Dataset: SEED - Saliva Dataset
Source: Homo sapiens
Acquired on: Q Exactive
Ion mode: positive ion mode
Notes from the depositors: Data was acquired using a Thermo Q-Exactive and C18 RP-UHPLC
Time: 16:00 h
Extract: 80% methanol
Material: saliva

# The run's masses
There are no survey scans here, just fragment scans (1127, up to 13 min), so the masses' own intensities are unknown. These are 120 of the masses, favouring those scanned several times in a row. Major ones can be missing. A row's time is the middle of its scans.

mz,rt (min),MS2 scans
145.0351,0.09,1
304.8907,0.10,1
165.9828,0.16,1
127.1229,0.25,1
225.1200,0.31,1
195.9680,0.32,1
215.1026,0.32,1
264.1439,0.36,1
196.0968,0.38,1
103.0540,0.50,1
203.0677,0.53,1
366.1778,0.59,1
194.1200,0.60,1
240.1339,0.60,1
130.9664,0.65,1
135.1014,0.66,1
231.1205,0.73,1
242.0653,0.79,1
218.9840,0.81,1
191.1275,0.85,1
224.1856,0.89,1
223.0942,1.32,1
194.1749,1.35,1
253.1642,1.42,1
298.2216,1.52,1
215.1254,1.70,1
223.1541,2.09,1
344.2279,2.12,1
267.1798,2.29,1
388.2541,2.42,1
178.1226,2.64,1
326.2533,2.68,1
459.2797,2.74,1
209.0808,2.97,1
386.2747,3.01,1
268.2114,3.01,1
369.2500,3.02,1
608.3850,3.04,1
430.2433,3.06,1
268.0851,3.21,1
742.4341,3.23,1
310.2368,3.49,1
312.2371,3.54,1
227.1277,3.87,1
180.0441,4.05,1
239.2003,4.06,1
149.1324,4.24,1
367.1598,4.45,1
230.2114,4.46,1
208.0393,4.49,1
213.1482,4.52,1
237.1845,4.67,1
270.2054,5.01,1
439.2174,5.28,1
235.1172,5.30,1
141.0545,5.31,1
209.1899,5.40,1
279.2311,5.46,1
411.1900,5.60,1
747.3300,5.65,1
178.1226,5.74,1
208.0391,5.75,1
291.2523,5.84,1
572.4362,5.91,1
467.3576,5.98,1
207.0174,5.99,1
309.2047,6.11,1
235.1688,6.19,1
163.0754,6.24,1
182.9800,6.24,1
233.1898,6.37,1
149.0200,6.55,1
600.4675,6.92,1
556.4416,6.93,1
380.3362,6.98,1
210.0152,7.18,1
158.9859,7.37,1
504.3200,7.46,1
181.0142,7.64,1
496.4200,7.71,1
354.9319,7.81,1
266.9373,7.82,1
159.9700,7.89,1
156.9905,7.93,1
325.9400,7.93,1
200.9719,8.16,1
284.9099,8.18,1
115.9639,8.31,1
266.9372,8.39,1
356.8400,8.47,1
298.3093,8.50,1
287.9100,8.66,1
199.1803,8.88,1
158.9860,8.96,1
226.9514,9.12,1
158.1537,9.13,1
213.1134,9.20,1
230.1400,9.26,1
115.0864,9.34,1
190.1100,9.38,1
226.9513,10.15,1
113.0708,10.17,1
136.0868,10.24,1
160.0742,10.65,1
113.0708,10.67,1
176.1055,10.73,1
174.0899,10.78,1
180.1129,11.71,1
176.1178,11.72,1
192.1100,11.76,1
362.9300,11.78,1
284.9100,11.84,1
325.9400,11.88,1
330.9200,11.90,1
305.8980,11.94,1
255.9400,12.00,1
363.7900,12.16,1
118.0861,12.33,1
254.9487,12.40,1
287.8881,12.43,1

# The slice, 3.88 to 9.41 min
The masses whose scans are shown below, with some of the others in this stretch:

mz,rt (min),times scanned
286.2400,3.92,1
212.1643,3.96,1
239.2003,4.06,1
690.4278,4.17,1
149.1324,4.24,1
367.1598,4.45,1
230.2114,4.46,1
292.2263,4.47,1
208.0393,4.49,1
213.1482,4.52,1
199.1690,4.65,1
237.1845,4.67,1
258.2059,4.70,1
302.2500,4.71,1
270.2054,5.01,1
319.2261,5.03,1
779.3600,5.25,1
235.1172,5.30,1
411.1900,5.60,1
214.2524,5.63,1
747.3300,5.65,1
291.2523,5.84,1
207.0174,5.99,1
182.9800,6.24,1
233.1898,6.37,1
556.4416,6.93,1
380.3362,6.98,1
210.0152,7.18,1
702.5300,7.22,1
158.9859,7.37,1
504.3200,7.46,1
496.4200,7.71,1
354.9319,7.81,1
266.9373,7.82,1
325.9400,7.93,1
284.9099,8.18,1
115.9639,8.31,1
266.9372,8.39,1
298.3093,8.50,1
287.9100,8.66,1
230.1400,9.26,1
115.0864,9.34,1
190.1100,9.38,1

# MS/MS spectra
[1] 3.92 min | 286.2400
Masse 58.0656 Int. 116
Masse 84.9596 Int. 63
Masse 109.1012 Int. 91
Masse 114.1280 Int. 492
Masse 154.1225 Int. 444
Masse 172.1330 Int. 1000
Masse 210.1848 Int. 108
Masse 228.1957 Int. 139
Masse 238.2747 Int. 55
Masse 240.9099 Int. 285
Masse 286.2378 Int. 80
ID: Small ions: 58.0656 C3H8N+.

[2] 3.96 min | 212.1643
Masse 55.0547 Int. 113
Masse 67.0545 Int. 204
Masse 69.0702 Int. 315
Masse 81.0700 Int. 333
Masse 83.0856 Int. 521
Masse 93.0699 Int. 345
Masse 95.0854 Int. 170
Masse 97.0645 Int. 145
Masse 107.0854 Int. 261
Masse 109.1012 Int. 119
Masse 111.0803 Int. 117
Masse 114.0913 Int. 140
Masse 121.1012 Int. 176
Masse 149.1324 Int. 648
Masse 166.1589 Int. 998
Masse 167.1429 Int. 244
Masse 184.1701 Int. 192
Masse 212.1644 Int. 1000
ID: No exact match. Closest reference: Dodecanedioic acid, O=C(O)CCCCCCCCCCC(=O)O ([M+H-H2O]+ 213.1485), shifted by -0.9840 (+HN -O). 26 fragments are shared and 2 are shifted. That gives C12H22NO2+. The scaffold is a hypothesis.

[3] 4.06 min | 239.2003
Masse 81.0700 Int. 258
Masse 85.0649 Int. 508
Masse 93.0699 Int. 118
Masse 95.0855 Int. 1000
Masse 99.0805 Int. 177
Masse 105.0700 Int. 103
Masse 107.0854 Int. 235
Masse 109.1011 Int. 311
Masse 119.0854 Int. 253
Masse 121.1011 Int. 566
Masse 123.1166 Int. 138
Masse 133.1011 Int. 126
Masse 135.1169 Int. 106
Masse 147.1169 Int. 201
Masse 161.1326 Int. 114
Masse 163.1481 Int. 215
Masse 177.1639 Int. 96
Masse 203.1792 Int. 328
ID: Peaks explained: 203.1792 C15H23+, 121.1011 C9H13+, 95.0855 C7H11+, 85.0649 C5H9O+. Likely formula C15H26O2 ([M+H]+, ion C15H27O2+). (p = 0.95) Likely class: Prenol lipids.

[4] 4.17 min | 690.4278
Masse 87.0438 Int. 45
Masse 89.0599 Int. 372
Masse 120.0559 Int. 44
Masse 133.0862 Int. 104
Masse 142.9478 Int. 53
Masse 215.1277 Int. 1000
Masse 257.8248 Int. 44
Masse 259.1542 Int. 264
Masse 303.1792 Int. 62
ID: Fragments: 259.1542 C13H23O5+, 215.1277 C11H19O4+, 89.0599 C4H9O2+. Likely formula C31H60O15 ([M+NH4]+, ion C31H64NO15+). (p = 0.97).
Candidates for C31H60O15 [M+NH4]+, with the chance of each: O=C(O)CCCCCCCC(=O)OCCOCCOCCOCCOCCOCCOCCOCCOCCOCCOCCO (in silico) 20%; none of these 80%

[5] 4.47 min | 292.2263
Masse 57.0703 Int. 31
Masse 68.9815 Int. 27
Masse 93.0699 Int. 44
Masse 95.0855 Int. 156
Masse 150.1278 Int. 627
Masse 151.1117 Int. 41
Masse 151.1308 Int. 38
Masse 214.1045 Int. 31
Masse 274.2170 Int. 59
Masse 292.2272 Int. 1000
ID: Best ion formula, uncertain: C18H30NO2+. (p = 0.73)

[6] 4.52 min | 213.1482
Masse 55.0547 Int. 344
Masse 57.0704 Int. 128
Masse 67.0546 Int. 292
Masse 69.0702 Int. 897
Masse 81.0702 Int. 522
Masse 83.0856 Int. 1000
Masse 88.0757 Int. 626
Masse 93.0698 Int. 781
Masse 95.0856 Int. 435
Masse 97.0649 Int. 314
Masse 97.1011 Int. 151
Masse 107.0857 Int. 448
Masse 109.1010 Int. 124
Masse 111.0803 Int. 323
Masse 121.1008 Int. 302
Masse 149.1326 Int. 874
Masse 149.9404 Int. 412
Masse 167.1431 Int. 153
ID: C12H22O4, seen as [M+H-H2O]+. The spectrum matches Dodecanedioic acid, O=C(O)CCCCCCCCCCC(=O)O (MSI level 2). Chain isomers are possible. Class: Lipids and lipid-like molecules > Fatty Acyls.

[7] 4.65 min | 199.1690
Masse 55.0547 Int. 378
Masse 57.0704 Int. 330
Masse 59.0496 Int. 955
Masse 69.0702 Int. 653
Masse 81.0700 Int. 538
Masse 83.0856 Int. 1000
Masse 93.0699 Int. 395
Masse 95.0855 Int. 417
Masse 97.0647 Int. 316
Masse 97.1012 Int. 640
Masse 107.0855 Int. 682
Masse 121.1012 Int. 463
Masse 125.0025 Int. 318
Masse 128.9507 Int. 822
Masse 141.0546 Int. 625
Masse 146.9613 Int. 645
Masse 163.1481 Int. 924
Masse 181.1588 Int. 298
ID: The ion is C12H23O2+. (p = 1.00)

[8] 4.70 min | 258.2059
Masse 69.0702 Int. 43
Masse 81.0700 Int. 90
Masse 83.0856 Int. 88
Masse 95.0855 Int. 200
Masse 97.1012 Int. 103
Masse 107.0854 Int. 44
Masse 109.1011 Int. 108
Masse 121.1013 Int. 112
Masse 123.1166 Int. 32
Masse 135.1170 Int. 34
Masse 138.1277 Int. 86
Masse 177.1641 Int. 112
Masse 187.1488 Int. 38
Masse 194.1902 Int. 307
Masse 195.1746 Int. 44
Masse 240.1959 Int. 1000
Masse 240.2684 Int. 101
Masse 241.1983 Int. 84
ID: Likely formula C14H27NO3 ([M+H]+, ion C14H28NO3+). (p = 0.97). Likely class: Fatty Acyls.
Candidates for C14H27NO3 [M+H]+, with the chance of each: 14-amino-14-oxotetradecanoic acid, NC(=O)CCCCCCCCCCCCC(=O)O (in silico) 12%; 14-amino-7-oxotetradecanoic acid, NCCCCCCCC(=O)CCCCCC(=O)O 6%; none of these 82%

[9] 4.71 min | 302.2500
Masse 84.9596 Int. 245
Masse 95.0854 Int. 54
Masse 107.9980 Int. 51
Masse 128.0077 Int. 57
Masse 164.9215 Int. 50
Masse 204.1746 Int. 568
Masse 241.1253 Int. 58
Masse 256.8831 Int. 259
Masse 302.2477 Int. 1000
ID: Fragments: 204.1746 C14H22N+, 95.0854 C7H11+. Best ion formula, uncertain: C20H32NO+.

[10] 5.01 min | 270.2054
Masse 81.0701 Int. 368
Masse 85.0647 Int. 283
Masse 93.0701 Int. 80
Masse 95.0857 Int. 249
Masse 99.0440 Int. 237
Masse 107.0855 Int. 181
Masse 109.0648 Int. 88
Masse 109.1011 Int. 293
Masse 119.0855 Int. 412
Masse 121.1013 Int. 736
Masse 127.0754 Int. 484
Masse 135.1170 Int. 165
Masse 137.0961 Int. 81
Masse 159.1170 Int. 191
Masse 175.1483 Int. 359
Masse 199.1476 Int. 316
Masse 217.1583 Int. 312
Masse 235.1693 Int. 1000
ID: Assigned ions: 235.1693 C15H23O2+, 127.0754 C7H11O2+, 121.1013 C9H13+, 119.0855 C9H11+. Likely formula C15H24O3 ([M+NH4]+, ion C15H28NO3+). (p = 0.95)

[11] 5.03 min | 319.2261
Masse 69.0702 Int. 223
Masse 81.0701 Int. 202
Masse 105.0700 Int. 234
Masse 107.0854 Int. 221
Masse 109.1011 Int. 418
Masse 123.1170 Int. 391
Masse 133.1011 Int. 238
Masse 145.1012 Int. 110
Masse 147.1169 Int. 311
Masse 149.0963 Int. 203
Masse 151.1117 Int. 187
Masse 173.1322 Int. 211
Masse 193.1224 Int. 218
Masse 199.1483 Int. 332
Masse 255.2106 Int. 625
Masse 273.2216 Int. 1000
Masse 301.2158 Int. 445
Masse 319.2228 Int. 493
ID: The ion is C20H31O3+. (p = 1.00) Likely class: Prenol lipids.

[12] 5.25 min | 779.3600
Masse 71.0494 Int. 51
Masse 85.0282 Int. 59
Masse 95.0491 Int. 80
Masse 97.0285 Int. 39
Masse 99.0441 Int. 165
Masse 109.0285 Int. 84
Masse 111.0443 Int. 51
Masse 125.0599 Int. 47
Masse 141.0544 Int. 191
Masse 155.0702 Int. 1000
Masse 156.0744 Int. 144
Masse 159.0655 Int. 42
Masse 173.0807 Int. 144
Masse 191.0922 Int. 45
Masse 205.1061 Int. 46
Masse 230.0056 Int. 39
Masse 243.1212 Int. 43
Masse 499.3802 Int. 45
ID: Small ions: 155.0702 C8H11O3+, 141.0544 C7H9O3+, 109.0285 C6H5O2+, 99.0441 C5H7O2+, 95.0491 C6H7O+.

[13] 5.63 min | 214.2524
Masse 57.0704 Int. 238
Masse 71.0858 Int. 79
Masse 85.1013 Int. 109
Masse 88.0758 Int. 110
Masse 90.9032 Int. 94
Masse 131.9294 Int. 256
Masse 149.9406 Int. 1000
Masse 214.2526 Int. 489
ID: Best ion formula, uncertain: C14H32N+. Much of the strong signal is not assigned to this ion.

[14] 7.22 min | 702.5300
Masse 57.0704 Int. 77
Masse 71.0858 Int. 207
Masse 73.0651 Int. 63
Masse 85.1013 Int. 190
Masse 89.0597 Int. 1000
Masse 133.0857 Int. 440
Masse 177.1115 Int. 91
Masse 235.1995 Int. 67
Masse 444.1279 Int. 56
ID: Small ions: 133.0857 C6H13O3+, 89.0597 C4H9O2+, 85.1013 C6H13+, 71.0858 C5H11+, 57.0704 C4H9+. Often a marker: 133.0857 (polyethylene glycol unit), 89.0597 (polyethylene glycol unit); isomers are possible.

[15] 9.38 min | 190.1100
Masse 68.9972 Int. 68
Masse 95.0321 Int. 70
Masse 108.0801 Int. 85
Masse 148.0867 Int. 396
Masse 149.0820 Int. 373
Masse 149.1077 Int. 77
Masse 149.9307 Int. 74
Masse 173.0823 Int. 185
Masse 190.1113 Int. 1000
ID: Small ions: 173.0823 C9H9N4+, 149.1077 C9H13N2+, 149.0820 C7H9N4+, 148.0867 C8H10N3+.

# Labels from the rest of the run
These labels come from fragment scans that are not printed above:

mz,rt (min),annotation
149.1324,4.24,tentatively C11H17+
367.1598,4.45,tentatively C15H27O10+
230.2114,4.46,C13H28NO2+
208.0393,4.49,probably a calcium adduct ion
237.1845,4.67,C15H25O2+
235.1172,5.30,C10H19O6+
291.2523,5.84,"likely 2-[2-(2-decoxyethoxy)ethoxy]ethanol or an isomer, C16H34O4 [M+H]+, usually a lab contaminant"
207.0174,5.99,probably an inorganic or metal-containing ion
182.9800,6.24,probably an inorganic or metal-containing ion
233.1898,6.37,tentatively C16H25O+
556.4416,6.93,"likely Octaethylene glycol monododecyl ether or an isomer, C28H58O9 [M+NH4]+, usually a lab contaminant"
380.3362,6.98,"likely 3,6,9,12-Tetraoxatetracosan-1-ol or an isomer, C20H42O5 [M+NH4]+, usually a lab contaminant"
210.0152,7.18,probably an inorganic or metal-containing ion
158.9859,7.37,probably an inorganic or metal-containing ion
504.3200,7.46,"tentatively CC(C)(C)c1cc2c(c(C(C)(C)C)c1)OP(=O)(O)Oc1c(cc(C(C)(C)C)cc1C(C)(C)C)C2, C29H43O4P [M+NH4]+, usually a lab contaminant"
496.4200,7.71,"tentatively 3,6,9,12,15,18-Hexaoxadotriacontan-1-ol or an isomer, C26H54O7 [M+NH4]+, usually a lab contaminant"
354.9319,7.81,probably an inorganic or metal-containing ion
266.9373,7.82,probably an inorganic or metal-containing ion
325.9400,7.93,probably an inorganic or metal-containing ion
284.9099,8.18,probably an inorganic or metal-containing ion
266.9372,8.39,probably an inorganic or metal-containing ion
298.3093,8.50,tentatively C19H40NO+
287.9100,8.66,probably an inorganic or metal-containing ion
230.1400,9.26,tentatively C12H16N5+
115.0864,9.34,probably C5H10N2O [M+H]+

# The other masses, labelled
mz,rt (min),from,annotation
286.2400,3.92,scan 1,not assigned
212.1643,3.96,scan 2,C12H22NO2+
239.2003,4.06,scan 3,probably C15H26O2 [M+H]+
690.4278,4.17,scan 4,probably C31H60O15 [M+NH4]+
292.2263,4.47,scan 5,tentatively C18H30NO2+
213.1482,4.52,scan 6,"putatively Dodecanedioic acid or an isomer, C12H22O4 [M+H-H2O]+"
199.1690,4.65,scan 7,C12H23O2+
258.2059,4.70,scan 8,probably C14H27NO3 [M+H]+
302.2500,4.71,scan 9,tentatively C20H32NO+
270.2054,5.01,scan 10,probably C15H24O3 [M+NH4]+
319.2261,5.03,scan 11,C20H31O3+
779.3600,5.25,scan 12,not assigned
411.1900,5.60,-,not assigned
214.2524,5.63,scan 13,tentatively C14H32N+ (the spectrum may be mixed)
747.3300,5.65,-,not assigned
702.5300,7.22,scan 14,not assigned
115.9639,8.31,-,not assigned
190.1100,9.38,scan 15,not assigned